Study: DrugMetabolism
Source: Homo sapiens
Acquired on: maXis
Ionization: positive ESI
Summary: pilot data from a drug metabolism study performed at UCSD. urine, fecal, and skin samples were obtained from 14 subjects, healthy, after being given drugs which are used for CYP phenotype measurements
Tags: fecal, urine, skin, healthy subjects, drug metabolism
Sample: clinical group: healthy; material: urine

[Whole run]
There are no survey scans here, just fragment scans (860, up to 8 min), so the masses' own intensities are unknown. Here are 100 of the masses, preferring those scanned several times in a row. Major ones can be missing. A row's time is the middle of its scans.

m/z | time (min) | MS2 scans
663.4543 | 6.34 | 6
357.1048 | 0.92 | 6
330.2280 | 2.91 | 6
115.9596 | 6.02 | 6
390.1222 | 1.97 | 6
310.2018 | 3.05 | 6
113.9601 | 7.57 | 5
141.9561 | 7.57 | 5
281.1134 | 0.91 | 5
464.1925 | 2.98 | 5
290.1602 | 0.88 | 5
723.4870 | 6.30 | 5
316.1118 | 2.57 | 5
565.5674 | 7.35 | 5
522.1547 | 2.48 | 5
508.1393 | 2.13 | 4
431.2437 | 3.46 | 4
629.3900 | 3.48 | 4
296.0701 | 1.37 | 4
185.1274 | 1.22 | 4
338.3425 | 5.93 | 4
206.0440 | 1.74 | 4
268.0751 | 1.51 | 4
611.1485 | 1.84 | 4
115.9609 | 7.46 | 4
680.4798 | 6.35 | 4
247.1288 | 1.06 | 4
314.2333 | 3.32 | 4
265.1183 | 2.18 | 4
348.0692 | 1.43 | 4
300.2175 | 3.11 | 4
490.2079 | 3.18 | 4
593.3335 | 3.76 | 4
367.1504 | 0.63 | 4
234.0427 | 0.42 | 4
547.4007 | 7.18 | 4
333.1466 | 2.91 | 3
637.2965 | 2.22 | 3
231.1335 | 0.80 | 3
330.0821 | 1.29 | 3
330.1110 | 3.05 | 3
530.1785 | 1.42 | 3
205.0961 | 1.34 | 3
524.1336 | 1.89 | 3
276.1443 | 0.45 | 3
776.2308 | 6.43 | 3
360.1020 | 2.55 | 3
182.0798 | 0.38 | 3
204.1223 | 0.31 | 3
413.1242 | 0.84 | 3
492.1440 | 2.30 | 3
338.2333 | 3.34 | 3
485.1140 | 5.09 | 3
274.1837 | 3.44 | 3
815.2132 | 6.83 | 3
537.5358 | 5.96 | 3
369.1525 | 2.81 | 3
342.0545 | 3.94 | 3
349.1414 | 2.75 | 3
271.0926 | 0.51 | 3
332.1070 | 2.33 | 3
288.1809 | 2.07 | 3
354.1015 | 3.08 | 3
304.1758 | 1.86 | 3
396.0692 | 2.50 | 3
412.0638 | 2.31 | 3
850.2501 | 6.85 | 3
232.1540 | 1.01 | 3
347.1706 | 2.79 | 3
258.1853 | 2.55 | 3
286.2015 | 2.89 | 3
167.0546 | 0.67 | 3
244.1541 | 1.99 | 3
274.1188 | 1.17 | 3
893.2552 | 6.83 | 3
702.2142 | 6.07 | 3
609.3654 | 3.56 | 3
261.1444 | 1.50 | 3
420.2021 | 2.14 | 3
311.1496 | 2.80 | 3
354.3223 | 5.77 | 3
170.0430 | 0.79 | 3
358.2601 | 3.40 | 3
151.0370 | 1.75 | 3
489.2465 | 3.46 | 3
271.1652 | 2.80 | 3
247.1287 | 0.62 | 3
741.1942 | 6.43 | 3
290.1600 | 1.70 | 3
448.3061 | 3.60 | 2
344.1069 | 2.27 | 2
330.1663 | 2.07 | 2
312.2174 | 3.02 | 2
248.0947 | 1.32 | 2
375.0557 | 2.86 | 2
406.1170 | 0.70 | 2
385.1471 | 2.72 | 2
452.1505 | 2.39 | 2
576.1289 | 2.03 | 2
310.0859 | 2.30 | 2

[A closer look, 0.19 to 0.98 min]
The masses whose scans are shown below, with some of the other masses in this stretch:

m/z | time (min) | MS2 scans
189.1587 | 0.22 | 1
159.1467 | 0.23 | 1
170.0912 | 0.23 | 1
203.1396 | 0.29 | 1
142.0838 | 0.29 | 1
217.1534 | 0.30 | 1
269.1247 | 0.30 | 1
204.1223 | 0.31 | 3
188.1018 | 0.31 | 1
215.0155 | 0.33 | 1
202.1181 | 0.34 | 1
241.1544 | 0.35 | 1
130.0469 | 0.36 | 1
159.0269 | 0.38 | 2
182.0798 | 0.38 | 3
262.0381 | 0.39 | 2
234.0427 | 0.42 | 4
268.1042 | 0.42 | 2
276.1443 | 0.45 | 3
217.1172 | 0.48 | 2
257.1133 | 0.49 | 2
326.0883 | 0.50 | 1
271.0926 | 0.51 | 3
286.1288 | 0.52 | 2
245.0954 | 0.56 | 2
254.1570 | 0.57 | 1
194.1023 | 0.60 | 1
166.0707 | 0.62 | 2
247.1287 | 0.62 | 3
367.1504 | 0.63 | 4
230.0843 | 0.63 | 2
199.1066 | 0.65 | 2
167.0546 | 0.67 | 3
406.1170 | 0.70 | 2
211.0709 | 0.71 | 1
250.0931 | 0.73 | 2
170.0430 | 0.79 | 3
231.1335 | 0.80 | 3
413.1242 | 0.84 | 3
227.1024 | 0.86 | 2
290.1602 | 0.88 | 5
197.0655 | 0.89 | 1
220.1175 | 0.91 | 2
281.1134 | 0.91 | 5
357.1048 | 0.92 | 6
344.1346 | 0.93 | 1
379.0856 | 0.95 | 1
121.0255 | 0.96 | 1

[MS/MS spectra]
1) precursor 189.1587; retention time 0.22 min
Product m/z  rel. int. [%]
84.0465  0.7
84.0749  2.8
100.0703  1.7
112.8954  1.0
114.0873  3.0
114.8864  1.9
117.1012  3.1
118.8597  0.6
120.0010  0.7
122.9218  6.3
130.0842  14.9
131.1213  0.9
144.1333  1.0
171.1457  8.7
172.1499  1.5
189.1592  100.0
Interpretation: Best ion formula, uncertain: C9H21N2O2+.

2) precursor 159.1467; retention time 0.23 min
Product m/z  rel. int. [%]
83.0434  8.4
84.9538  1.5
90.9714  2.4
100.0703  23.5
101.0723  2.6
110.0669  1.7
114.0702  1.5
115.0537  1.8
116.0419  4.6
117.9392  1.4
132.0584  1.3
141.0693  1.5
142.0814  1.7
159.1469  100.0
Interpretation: No confident formula. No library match.

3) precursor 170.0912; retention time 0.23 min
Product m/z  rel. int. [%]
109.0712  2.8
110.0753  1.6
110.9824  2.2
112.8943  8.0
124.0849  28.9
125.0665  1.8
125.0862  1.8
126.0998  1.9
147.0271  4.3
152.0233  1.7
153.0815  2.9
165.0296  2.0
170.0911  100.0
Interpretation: Composition C7H12N3O2+; not identified further. This scan alone may not settle the call.

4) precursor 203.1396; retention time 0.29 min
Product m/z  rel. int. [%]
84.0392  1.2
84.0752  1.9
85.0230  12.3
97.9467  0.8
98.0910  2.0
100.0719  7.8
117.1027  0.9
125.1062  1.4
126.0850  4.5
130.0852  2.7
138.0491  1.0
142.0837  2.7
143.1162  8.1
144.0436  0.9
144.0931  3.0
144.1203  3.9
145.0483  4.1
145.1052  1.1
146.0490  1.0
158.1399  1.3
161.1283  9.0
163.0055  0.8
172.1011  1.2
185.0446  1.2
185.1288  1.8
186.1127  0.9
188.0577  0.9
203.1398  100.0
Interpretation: Best ion formula, uncertain: C9H19N2O3+. This scan alone may not settle the call.

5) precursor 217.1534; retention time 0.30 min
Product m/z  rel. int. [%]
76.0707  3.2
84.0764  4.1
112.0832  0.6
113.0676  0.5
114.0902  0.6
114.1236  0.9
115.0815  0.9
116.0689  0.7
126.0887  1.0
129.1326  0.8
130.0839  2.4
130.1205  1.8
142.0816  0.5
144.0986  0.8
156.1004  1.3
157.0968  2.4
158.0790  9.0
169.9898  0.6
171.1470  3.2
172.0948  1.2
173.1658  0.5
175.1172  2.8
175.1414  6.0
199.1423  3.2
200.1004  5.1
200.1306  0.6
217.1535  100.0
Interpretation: Best ion formula, uncertain: C10H21N2O3+. This spectrum alone may not be enough to confirm it.

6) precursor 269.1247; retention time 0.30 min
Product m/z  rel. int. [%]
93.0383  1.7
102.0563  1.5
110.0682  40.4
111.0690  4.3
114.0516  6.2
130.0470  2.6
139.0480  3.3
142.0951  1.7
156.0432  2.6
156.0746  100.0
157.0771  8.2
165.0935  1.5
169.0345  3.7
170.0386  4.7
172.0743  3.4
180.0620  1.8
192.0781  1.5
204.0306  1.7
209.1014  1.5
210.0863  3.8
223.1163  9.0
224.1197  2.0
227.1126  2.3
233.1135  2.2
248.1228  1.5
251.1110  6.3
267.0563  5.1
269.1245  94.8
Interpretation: Best ion formula, uncertain: C11H17N4O4+. This scan alone may not settle the call.

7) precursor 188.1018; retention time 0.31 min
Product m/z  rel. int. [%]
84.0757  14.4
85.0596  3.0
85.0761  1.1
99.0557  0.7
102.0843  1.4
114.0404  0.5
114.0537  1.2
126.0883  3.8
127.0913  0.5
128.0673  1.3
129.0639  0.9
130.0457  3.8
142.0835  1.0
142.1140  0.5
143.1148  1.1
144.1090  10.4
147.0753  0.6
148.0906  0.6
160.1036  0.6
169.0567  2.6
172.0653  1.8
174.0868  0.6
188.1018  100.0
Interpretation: Best ion formula, uncertain: C7H14N3O3+. Another ion of the same compound would help confirm this.

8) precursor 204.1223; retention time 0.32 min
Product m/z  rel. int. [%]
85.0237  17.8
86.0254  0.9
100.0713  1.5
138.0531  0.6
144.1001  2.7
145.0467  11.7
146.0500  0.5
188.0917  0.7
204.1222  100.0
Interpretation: Composition C9H18NO4+; not identified further. This scan alone may not settle the call.

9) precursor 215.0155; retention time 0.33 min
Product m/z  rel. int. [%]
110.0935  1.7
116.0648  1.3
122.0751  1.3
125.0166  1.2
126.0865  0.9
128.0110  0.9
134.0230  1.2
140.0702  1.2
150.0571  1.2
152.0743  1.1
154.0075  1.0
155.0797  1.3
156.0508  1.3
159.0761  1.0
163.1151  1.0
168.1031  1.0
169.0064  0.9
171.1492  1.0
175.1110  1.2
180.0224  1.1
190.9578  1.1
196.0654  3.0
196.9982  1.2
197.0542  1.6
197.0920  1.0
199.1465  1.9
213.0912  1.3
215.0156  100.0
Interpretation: Composition C6H8NaO7+; not identified further. Another ion of the same compound would help confirm this.

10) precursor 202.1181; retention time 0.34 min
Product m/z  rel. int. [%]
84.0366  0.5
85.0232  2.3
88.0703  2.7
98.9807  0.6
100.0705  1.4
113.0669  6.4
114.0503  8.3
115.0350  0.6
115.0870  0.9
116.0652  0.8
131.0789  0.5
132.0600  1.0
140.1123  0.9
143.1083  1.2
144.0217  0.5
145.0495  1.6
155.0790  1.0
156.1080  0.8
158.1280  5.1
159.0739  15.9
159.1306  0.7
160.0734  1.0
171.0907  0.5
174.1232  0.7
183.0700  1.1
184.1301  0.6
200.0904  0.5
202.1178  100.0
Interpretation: Best ion formula, uncertain: C8H16N3O3+.

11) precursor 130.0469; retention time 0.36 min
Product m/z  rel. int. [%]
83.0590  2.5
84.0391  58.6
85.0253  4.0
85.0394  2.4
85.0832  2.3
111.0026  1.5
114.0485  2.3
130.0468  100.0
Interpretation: Composition C3H9NNaO3+; not identified further. This scan alone may not settle the call.

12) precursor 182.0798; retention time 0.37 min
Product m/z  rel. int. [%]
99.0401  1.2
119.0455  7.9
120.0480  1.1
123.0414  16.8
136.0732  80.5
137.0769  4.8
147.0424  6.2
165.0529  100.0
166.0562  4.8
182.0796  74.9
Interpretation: [M+H]+ of Tyrosine (C9H11NO3); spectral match. NC(Cc1ccc(O)cc1)C(=O)O.
Fragment ions:
- 147.0424 C9H7O2+
- 165.0529 C9H9O3+
- 182.0796 precursor

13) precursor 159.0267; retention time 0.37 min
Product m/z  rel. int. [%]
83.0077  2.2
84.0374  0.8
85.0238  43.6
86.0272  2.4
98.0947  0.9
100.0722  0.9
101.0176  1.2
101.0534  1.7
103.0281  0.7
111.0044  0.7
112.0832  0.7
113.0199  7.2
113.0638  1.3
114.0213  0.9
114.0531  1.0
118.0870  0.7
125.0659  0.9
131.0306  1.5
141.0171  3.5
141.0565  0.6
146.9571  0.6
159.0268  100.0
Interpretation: Ion C4H8NaO5+, likely [M+Na]+ of C4H8O5; structure open.

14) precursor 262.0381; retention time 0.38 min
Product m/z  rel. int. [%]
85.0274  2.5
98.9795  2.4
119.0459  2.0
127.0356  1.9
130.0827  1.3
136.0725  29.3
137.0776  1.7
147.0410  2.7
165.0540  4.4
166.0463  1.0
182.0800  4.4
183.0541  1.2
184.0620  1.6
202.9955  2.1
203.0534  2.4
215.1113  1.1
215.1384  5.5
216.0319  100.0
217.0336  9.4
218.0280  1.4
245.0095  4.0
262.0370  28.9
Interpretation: Likely tyrosine O-sulfate, NC(Cc1ccc(OS(=O)(=O)O)cc1)C(=O)O (C9H11NO6S, [M+H]+).
Fragment ions:
- 165.0540 C9H9O3+
- 182.0800 C9H12NO3+
- 216.0319 C8H10NO4S+
- 262.0370 precursor
Possible structures for C9H11NO6S [M+H]+ (probability):
- 0.73 tyrosine O-sulfate, NC(Cc1ccc(OS(=O)(=O)O)cc1)C(=O)O
- 0.27 something else

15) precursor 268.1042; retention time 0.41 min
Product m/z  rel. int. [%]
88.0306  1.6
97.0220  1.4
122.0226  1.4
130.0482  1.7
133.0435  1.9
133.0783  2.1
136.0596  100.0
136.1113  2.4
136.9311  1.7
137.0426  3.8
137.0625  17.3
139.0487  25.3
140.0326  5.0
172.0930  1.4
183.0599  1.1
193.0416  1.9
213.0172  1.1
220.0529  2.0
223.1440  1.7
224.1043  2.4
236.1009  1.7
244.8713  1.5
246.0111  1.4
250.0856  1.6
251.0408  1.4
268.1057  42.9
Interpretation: Likely Adenosine, Nc1ncnc2c1ncn2C1OC(CO)C(O)C1O or a close isomer (C10H13N5O4, [M+H]+).
Fragment ions:
- 136.0596 C4H10NO4+
- 139.0487 C6H7N2O2+
- 140.0326 C6H6NO3+
- 268.1057 precursor
Possible structures for C10H13N5O4 [M+H]+ (probability):
- 0.50 Adenosine, Nc1ncnc2c1ncn2C1OC(CO)C(O)C1O
- 0.50 something else

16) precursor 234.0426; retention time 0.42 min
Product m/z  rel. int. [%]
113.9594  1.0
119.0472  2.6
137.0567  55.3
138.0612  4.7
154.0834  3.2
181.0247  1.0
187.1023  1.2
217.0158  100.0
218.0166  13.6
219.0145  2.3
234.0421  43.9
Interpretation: Composition C8H12NO5S+; not identified further. This scan alone may not settle the call.
Fragment ions:
- 217.0158 C8H9O5S+
- 234.0421 precursor

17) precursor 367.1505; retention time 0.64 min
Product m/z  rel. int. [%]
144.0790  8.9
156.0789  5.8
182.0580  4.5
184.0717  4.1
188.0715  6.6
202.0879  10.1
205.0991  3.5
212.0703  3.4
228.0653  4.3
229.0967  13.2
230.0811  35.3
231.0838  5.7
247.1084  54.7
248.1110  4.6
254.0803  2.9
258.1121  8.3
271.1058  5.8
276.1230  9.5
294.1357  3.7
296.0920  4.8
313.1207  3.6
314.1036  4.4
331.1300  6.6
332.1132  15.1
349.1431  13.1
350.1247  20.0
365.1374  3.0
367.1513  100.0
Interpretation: [M+H]+ of C17H22N2O7. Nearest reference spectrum Tryptophan 2-C-mannoside, NC(Cc1c(C2OC(CO)C(O)C(O)C2O)[nH]c2ccccc12)C(=O)O; the fit is partial, so an isomer is as likely.
Fragment ions:
- 144.0790 C10H10N+
- 205.0991 C16H13+
- 229.0967 C13H13N2O2+
- 230.0811 C13H12NO3+
- 247.1084 C13H15N2O3+
- 331.1300 C17H19N2O5+
- 332.1132 C17H18NO6+
- 350.1247 C17H20NO7+
- 367.1513 precursor

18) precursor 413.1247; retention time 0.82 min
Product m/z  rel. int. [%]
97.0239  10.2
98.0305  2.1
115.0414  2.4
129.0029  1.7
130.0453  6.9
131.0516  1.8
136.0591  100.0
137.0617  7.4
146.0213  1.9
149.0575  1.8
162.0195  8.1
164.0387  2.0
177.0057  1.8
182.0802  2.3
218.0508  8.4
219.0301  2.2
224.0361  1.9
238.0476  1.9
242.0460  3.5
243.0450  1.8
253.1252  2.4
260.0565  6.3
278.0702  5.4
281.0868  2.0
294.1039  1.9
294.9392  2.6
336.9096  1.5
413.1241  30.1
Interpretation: Ion C15H21N6O6S+, likely [M+H]+ of C15H20N6O6S; structure open. Class: 5'-deoxyribonucleosides.
Fragment ions:
- 136.0591 C4H10NO4+
- 218.0508 C5H8N5O5+
- 413.1241 precursor
Possible structures for C15H20N6O6S [M+H]+ (probability):
- 0.22 CC(=O)NC(CSCC1OC(n2cnc3c(N)ncnc32)C(O)C1O)C(=O)O (in silico)
- 0.78 something else

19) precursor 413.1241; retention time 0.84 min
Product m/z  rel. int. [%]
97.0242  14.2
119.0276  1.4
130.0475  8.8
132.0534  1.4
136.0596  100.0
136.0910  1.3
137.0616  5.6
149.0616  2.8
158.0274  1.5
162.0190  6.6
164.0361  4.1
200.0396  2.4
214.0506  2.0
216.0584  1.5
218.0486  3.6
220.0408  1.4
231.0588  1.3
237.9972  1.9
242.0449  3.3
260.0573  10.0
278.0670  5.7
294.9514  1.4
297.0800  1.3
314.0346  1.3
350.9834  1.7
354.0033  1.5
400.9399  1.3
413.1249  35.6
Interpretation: Ion C15H21N6O6S+, likely [M+H]+ of C15H20N6O6S; structure open.
Fragment ions:
- 136.0596 C4H10NO4+
- 164.0361 C5H10NO3S+
- 413.1249 precursor
Possible structures for C15H20N6O6S [M+H]+ (probability):
- 0.22 CC(=O)NC(CSCC1OC(n2cnc3c(N)ncnc32)C(O)C1O)C(=O)O (in silico)
- 0.78 something else

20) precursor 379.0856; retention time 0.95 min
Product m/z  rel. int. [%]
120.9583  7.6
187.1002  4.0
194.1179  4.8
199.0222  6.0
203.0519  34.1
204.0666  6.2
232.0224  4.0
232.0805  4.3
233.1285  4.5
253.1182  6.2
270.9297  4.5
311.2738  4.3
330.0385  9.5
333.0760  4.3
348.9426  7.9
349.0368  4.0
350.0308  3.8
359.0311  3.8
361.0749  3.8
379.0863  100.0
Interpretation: Precursor loses H2O to 361.0749, C6H8O6 to 203.0519, C6H12O6 to 199.0222. No confident formula. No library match.

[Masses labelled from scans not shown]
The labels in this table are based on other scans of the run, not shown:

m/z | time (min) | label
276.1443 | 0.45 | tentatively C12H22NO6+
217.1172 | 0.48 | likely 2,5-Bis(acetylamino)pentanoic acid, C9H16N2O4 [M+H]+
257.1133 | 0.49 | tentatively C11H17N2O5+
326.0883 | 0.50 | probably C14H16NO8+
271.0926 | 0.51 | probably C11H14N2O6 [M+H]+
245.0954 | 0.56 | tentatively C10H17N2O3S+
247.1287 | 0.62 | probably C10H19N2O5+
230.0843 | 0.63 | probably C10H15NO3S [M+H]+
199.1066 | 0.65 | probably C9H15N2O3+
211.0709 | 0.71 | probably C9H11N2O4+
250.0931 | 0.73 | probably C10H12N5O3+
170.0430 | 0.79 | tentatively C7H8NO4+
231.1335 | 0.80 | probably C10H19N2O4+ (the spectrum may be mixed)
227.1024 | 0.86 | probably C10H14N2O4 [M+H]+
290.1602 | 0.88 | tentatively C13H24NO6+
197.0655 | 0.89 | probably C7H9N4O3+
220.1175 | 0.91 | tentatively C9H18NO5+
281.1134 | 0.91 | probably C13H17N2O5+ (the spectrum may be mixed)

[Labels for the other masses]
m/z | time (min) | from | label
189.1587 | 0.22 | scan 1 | tentatively C9H21N2O2+
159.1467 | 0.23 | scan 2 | unknown
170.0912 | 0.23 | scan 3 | probably C7H12N3O2+
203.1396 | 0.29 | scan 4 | tentatively C9H19N2O3+
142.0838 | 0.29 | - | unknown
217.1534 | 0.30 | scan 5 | tentatively C10H21N2O3+
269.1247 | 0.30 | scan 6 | tentatively C11H17N4O4+
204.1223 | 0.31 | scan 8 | probably C9H18NO4+
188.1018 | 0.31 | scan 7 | tentatively C7H14N3O3+
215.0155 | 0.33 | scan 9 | probably C6H8NaO7+
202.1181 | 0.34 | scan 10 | tentatively C8H16N3O3+
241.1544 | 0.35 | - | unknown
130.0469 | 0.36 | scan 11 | probably C3H9NNaO3+
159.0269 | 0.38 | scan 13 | probably C4H8O5 [M+Na]+
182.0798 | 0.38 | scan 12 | putatively Tyrosine, C9H11NO3 [M+H]+
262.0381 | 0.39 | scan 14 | likely tyrosine O-sulfate, C9H11NO6S [M+H]+
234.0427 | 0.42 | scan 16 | probably C8H12NO5S+
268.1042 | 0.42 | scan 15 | likely Adenosine or an isomer, C10H13N5O4 [M+H]+
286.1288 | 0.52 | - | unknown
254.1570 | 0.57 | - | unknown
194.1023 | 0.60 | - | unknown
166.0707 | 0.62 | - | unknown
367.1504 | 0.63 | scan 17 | tentatively Tryptophan 2-C-mannoside or an isomer, C17H22N2O7 [M+H]+
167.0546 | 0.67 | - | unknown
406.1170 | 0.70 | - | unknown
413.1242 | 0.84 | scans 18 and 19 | probably C15H20N6O6S [M+H]+
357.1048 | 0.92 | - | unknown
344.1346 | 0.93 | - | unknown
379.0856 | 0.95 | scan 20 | unknown
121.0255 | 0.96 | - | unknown